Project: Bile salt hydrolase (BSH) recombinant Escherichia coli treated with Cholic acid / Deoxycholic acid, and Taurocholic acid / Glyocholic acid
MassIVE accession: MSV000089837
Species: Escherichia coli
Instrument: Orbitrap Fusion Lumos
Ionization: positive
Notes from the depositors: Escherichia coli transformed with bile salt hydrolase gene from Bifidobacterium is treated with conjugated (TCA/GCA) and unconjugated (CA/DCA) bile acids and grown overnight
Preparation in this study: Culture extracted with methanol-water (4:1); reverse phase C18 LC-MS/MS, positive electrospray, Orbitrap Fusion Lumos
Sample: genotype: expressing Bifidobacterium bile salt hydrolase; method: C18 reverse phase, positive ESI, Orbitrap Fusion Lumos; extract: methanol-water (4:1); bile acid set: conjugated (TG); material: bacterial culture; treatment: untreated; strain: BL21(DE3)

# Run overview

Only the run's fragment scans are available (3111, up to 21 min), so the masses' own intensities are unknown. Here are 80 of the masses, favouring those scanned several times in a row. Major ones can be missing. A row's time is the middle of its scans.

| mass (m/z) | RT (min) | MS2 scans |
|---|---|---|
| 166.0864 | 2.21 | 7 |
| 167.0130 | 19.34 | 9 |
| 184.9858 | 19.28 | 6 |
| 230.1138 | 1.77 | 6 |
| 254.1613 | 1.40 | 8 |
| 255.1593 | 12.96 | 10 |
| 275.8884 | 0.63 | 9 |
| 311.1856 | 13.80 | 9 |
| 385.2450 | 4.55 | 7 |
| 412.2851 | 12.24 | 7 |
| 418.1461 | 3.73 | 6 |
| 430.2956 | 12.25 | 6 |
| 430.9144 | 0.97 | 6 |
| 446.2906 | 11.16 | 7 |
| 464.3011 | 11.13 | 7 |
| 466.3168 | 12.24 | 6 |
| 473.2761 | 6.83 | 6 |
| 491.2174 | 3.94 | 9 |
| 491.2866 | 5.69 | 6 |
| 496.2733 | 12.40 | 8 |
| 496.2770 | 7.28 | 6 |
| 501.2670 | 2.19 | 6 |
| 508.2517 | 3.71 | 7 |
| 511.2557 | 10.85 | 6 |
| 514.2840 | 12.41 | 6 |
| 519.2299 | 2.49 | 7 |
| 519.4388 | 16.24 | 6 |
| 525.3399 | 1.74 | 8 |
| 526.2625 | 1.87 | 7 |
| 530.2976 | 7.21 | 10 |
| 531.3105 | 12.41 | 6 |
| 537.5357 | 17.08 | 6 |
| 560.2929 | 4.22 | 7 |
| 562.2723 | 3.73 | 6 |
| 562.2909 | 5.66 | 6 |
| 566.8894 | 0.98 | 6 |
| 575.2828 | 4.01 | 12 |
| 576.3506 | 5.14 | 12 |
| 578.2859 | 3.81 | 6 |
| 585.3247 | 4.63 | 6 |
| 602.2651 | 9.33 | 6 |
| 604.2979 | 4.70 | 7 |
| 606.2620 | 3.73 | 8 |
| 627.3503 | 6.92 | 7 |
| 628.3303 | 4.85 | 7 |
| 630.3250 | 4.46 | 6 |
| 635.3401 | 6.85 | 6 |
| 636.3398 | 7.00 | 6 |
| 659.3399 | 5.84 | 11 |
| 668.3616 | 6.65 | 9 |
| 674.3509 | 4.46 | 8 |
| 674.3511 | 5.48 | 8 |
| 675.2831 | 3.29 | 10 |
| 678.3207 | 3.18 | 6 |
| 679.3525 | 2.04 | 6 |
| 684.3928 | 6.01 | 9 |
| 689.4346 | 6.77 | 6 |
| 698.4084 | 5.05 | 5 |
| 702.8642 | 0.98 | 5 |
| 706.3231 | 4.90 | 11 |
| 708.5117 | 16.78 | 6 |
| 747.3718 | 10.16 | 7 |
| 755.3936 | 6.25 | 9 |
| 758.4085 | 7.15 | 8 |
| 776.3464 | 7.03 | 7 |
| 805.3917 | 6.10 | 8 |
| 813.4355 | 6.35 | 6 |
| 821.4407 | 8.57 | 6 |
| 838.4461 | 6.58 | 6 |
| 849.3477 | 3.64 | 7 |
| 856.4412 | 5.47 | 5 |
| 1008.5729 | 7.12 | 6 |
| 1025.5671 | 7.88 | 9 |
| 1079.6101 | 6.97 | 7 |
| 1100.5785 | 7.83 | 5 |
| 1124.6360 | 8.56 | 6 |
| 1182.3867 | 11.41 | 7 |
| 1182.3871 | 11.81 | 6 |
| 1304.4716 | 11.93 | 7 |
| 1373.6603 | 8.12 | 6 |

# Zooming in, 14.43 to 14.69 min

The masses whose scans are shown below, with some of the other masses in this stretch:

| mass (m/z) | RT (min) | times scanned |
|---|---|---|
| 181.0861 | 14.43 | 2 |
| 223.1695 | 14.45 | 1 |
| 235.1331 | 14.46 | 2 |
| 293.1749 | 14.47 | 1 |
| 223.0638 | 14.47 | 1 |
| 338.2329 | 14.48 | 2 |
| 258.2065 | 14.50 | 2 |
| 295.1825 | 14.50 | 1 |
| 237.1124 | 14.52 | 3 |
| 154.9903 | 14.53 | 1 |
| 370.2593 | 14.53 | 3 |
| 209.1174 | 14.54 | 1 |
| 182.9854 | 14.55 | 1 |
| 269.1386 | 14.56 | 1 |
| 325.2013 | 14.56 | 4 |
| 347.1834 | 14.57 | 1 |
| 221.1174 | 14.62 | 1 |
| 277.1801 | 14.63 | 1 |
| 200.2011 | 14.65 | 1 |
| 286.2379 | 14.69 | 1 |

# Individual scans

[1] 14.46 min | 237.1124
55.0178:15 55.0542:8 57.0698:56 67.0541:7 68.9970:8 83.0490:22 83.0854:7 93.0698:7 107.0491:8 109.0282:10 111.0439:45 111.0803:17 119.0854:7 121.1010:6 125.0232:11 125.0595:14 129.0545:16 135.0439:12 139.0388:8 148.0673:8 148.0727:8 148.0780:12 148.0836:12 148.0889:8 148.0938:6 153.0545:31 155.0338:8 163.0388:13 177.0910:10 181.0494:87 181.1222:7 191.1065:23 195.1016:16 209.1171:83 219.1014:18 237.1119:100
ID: The ion is C13H17O4+. (p = 0.99).
Annotated peaks: 55.0178 = C3H3O+ | 55.0542 = C4H7+ | 57.0698 = C4H9+ | 67.0541 = C5H7+ | 68.9970 = C3HO2+ | 83.0490 = C5H7O+ | 83.0854 = C6H11+ | 93.0698 = C7H9+ | 107.0491 = C7H7O+ | 109.0282 = C6H5O2+ | 111.0439 = C6H7O2+ | 111.0803 = C7H11O+ | 119.0854 = C9H11+ | 121.1010 = C9H13+ | 125.0232 = C6H5O3+ | 125.0595 = C7H9O2+ | 129.0545 = C6H9O3+ | 135.0439 = C8H7O2+ | 139.0388 = C7H7O3+ | 153.0545 = C8H9O3+ | 155.0338 = C7H7O4+ | 163.0388 = C9H7O3+ | 177.0910 = C11H13O2+ | 181.0494 = C9H9O4+ | 181.1222 = C11H17O2+ | 191.1065 = C12H15O2+ | 195.1016 = C11H15O3+ | 209.1171 = C12H17O3+ | 219.1014 = C13H15O3+ | 237.1119 = precursor

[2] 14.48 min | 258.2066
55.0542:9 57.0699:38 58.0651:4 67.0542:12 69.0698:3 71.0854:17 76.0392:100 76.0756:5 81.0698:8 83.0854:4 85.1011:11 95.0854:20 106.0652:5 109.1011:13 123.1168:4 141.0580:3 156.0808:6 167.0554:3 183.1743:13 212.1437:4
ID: [M+H]+, C14H27NO3, CCCCCCCCCCCC(=O)NCC(=O)O, N-Lauroylglycine [level 2] Chain, branch and double-bond positions are not determined.
Annotated peaks: 55.0542 = C4H7+ | 57.0699 = C4H9+ | 67.0542 = C5H7+ | 69.0698 = C5H9+ | 71.0854 = C5H11+ | 76.0392 = C2H6NO2+ | 81.0698 = C6H9+ | 83.0854 = C6H11+ | 85.1011 = C6H13+ | 95.0854 = C7H11+ | 109.1011 = C8H13+ | 123.1168 = C9H15+

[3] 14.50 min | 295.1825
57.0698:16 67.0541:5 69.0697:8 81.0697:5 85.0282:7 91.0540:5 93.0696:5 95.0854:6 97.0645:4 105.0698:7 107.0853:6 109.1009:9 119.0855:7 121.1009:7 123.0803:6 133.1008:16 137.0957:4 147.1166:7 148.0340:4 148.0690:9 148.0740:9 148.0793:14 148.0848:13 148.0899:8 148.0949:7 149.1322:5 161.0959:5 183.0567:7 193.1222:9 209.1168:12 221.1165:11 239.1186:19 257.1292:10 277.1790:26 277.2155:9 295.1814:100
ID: Mass differences fit C4H8 to 239.1186. Low-mass fragments fit 149.1322 C11H17+, 147.1166 C11H15+, 137.0957 C9H13O+, 133.1008 C10H13+, 123.0803 C8H11O+, 121.1009 C9H13+, 119.0855 C9H11+, 109.1009 C8H13+, 107.0853 C8H11+, 105.0698 C8H9+, 97.0645 C6H9O+, 95.0854 C7H11+, 93.0696 C7H9+, 91.0540 C7H7+, 85.0282 C4H5O2+, 81.0697 C6H9+, 69.0697 C5H9+, 67.0541 C5H7+, 57.0698 C4H9+. Possible markers: 91.0540 (benzyl or tropylium). Formula: undetermined. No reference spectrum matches.

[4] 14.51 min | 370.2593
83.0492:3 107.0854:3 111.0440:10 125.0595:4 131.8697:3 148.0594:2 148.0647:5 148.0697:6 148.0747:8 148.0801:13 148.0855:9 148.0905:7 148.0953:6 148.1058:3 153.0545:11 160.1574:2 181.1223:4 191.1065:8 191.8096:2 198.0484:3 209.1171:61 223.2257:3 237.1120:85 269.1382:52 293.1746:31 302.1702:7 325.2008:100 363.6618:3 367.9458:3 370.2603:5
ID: Tentative composition C20H36NO5+. (p = 0.58).
Annotated peaks: 111.0440 = C6H7O2+ | 153.0545 = C8H9O3+ | 181.1223 = C11H17O2+ | 191.1065 = C12H15O2+ | 209.1171 = C12H17O3+ | 269.1382 = C14H21O5+ | 293.1746 = C17H25O4+ | 325.2008 = C18H29O5+ | 370.2603 = precursor

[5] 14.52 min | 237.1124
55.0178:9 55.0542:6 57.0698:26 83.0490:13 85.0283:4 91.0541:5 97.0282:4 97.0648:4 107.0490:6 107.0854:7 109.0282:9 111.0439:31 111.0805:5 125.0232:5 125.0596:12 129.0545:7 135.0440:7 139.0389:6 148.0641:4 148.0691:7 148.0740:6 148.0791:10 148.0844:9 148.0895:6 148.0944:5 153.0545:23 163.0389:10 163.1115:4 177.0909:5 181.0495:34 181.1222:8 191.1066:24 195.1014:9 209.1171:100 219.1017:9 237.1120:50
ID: The ion is C13H17O4+. (p = 0.99).
Annotated peaks: 55.0178 = C3H3O+ | 55.0542 = C4H7+ | 57.0698 = C4H9+ | 83.0490 = C5H7O+ | 85.0283 = C4H5O2+ | 91.0541 = C7H7+ | 97.0282 = C5H5O2+ | 97.0648 = C6H9O+ | 107.0490 = C7H7O+ | 107.0854 = C8H11+ | 109.0282 = C6H5O2+ | 111.0439 = C6H7O2+ | 111.0805 = C7H11O+ | 125.0232 = C6H5O3+ | 125.0596 = C7H9O2+ | 129.0545 = C6H9O3+ | 135.0440 = C8H7O2+ | 139.0389 = C7H7O3+ | 153.0545 = C8H9O3+ | 163.0389 = C9H7O3+ | 163.1115 = C11H15O+ | 177.0909 = C11H13O2+ | 181.0495 = C9H9O4+ | 181.1222 = C11H17O2+ | 191.1066 = C12H15O2+ | 195.1014 = C11H15O3+ | 209.1171 = C12H17O3+ | 219.1017 = C13H15O3+ | 237.1120 = precursor

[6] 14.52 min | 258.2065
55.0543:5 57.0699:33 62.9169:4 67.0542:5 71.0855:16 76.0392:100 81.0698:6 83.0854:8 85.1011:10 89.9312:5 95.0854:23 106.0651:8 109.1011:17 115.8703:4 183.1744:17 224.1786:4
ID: Level 2: N-Lauroylglycine | C14H27NO3 | [M+H]+ | CCCCCCCCCCCC(=O)NCC(=O)O Branching and double-bond position are not determined by this spectrum.
Annotated peaks: 55.0543 = C4H7+ | 57.0699 = C4H9+ | 67.0542 = C5H7+ | 71.0855 = C5H11+ | 76.0392 = C2H6NO2+ | 81.0698 = C6H9+ | 83.0854 = C6H11+ | 85.1011 = C6H13+ | 95.0854 = C7H11+ | 109.1011 = C8H13+

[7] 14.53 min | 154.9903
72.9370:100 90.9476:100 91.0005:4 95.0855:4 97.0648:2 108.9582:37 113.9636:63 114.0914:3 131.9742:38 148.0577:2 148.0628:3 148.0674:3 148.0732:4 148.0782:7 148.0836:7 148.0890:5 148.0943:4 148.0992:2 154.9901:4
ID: Likely inorganic or metal-containing ion. (p = 0.80)

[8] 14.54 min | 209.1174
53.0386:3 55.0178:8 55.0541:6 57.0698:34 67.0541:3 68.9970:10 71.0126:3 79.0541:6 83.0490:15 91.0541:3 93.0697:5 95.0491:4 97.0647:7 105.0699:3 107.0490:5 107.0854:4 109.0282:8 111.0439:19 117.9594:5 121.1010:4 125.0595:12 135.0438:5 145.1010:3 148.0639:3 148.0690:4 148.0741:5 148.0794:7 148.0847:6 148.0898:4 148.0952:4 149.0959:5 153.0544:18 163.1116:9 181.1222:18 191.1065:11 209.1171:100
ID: The ion is C12H17O3+. (p = 1.00).
Annotated peaks: 53.0386 = C4H5+ | 55.0178 = C3H3O+ | 55.0541 = C4H7+ | 57.0698 = C4H9+ | 67.0541 = C5H7+ | 68.9970 = C3HO2+ | 71.0126 = C3H3O2+ | 79.0541 = C6H7+ | 83.0490 = C5H7O+ | 91.0541 = C7H7+ | 93.0697 = C7H9+ | 95.0491 = C6H7O+ | 97.0647 = C6H9O+ | 105.0699 = C8H9+ | 107.0490 = C7H7O+ | 107.0854 = C8H11+ | 109.0282 = C6H5O2+ | 111.0439 = C6H7O2+ | 121.1010 = C9H13+ | 125.0595 = C7H9O2+ | 135.0438 = C8H7O2+ | 145.1010 = C11H13+ | 149.0959 = C10H13O+ | 153.0544 = C8H9O3+ | 163.1116 = C11H15O+ | 181.1222 = C11H17O2+ | 191.1065 = C12H15O2+ | 209.1171 = precursor

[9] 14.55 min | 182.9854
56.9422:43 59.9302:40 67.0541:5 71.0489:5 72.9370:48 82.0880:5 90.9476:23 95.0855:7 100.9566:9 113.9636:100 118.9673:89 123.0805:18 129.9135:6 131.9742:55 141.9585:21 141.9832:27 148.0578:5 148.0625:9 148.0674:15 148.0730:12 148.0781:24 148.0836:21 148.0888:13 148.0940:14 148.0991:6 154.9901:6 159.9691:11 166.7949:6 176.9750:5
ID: Likely inorganic or metal-containing ion. (p = 0.80)

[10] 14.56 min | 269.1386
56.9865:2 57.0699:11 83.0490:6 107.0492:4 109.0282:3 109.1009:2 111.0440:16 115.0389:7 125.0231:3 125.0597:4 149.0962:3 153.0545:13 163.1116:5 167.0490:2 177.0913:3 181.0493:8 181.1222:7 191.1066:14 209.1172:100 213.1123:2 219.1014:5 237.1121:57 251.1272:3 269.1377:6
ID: The ion is C14H21O5+. (p = 1.00).
Annotated peaks: 57.0699 = C4H9+ | 83.0490 = C5H7O+ | 111.0440 = C6H7O2+ | 115.0389 = C5H7O3+ | 153.0545 = C8H9O3+ | 163.1116 = C11H15O+ | 181.0493 = C9H9O4+ | 181.1222 = C11H17O2+ | 191.1066 = C12H15O2+ | 209.1172 = C12H17O3+ | 219.1014 = C13H15O3+ | 237.1121 = C13H17O4+ | 269.1377 = precursor

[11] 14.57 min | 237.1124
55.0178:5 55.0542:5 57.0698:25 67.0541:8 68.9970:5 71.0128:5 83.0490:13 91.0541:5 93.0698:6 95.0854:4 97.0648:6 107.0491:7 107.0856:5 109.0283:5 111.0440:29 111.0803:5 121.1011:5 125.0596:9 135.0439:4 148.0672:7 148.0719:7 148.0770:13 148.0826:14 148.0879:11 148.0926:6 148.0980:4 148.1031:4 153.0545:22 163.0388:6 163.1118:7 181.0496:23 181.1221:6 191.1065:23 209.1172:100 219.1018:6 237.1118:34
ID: The ion is C13H17O4+. (p = 0.99).
Annotated peaks: 55.0178 = C3H3O+ | 55.0542 = C4H7+ | 57.0698 = C4H9+ | 67.0541 = C5H7+ | 68.9970 = C3HO2+ | 71.0128 = C3H3O2+ | 83.0490 = C5H7O+ | 91.0541 = C7H7+ | 93.0698 = C7H9+ | 95.0854 = C7H11+ | 97.0648 = C6H9O+ | 107.0491 = C7H7O+ | 107.0856 = C8H11+ | 109.0283 = C6H5O2+ | 111.0440 = C6H7O2+ | 111.0803 = C7H11O+ | 121.1011 = C9H13+ | 125.0596 = C7H9O2+ | 135.0439 = C8H7O2+ | 153.0545 = C8H9O3+ | 163.0388 = C9H7O3+ | 163.1118 = C11H15O+ | 181.0496 = C9H9O4+ | 181.1221 = C11H17O2+ | 191.1065 = C12H15O2+ | 209.1172 = C12H17O3+ | 219.1018 = C13H15O3+ | 237.1118 = precursor

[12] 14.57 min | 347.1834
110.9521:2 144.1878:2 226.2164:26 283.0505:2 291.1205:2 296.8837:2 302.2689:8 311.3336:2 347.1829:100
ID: Tentative composition C18H28NaO5+. This ion alone may not settle the call.

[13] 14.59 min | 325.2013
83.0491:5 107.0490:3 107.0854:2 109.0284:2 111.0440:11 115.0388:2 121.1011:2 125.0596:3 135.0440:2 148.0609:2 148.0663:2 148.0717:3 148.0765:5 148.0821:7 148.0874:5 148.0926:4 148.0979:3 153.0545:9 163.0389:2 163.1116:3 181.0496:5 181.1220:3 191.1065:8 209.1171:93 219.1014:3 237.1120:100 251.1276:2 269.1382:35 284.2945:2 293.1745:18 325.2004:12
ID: Ion C18H29O5+, likely [M+H]+ of C18H28O5; structure open. (p = 0.82).
Annotated peaks: 83.0491 = C5H7O+ | 111.0440 = C6H7O2+ | 153.0545 = C8H9O3+ | 181.0496 = C9H9O4+ | 191.1065 = C12H15O2+ | 209.1171 = C12H17O3+ | 237.1120 = C13H17O4+ | 269.1382 = C14H21O5+ | 293.1745 = C17H25O4+ | 325.2004 = precursor

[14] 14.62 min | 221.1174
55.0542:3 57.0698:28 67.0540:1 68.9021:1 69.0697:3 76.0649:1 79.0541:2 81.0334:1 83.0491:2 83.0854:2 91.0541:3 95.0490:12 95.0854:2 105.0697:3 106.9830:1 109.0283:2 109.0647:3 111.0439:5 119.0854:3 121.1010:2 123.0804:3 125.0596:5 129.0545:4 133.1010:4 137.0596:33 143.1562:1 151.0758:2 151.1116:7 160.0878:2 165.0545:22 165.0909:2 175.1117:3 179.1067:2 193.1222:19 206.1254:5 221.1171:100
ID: The ion is C13H17O3+. (p = 1.00).
Annotated peaks: 55.0542 = C4H7+ | 57.0698 = C4H9+ | 69.0697 = C5H9+ | 79.0541 = C6H7+ | 81.0334 = C5H5O+ | 83.0491 = C5H7O+ | 83.0854 = C6H11+ | 91.0541 = C7H7+ | 95.0490 = C6H7O+ | 95.0854 = C7H11+ | 105.0697 = C8H9+ | 109.0283 = C6H5O2+ | 109.0647 = C7H9O+ | 111.0439 = C6H7O2+ | 119.0854 = C9H11+ | 121.1010 = C9H13+ | 123.0804 = C8H11O+ | 125.0596 = C7H9O2+ | 129.0545 = C6H9O3+ | 133.1010 = C10H13+ | 137.0596 = C8H9O2+ | 151.0758 = C9H11O2+ | 151.1116 = C10H15O+ | 165.0545 = C9H9O3+ | 165.0909 = C10H13O2+ | 175.1117 = C12H15O+ | 179.1067 = C11H15O2+ | 193.1222 = C12H17O2+ | 221.1171 = precursor

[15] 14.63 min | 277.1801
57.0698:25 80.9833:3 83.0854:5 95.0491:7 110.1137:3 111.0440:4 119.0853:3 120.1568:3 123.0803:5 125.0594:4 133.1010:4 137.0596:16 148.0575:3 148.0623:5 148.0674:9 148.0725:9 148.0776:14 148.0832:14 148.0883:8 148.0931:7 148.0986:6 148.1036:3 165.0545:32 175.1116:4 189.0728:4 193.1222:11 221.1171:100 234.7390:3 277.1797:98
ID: Ion C17H25O3+, likely [M+H]+ of C17H24O3; structure open. (p = 0.81).
Annotated peaks: 57.0698 = C4H9+ | 83.0854 = C6H11+ | 95.0491 = C6H7O+ | 111.0440 = C6H7O2+ | 123.0803 = C8H11O+ | 137.0596 = C8H9O2+ | 165.0545 = C9H9O3+ | 193.1222 = C12H17O2+ | 221.1171 = C13H17O3+ | 277.1797 = precursor

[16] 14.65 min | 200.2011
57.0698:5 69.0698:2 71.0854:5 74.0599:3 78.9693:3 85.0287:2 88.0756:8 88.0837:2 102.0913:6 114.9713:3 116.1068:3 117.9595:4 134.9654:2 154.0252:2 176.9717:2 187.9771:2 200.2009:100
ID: Ion C12H26NO+, likely [M+H]+ of C12H25NO; structure open. (p = 0.95).
Chance of each structure for C12H25NO [M+H]+: Dodecanamide, CCCCCCCCCCCC(N)=O 0.36 | not listed 0.64
Annotated peaks: 57.0698 = C4H9+ | 69.0698 = C5H9+ | 71.0854 = C5H11+ | 74.0599 = C3H8NO+ | 88.0756 = C4H10NO+ | 102.0913 = C5H12NO+ | 116.1068 = C6H14NO+ | 200.2009 = precursor

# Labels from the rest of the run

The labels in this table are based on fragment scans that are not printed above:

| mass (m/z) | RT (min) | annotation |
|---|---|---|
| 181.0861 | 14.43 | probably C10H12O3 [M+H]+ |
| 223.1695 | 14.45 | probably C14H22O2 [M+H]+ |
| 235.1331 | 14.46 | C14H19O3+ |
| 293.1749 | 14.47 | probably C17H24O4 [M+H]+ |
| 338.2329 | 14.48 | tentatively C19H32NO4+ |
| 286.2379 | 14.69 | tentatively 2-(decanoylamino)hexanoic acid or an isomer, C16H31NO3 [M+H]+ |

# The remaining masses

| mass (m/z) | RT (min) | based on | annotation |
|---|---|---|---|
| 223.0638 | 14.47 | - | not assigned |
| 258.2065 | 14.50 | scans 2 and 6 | putatively N-Lauroylglycine or an isomer, C14H27NO3 [M+H]+ |
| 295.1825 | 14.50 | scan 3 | not assigned |
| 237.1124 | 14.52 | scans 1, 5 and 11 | C13H17O4+ |
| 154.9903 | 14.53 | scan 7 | probably an inorganic or metal-containing ion |
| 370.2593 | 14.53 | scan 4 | tentatively C20H36NO5+ |
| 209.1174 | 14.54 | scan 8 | C12H17O3+ |
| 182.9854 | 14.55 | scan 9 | probably an inorganic or metal-containing ion |
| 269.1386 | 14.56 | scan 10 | C14H21O5+ |
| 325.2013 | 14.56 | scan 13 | probably C18H28O5 [M+H]+ |
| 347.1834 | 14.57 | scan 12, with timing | probably [M+Na]+ of the molecule that gives 325.2013 (C18H28O5) |
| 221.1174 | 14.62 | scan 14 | C13H17O3+ |
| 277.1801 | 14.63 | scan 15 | probably C17H24O3 [M+H]+ |
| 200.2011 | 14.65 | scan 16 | probably C12H25NO [M+H]+ |

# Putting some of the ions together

- At 14.56 min, 2 masses probably come from one molecule, C18H28O5: 325.2013 [M+H]+ and 347.1834 [M+Na]+.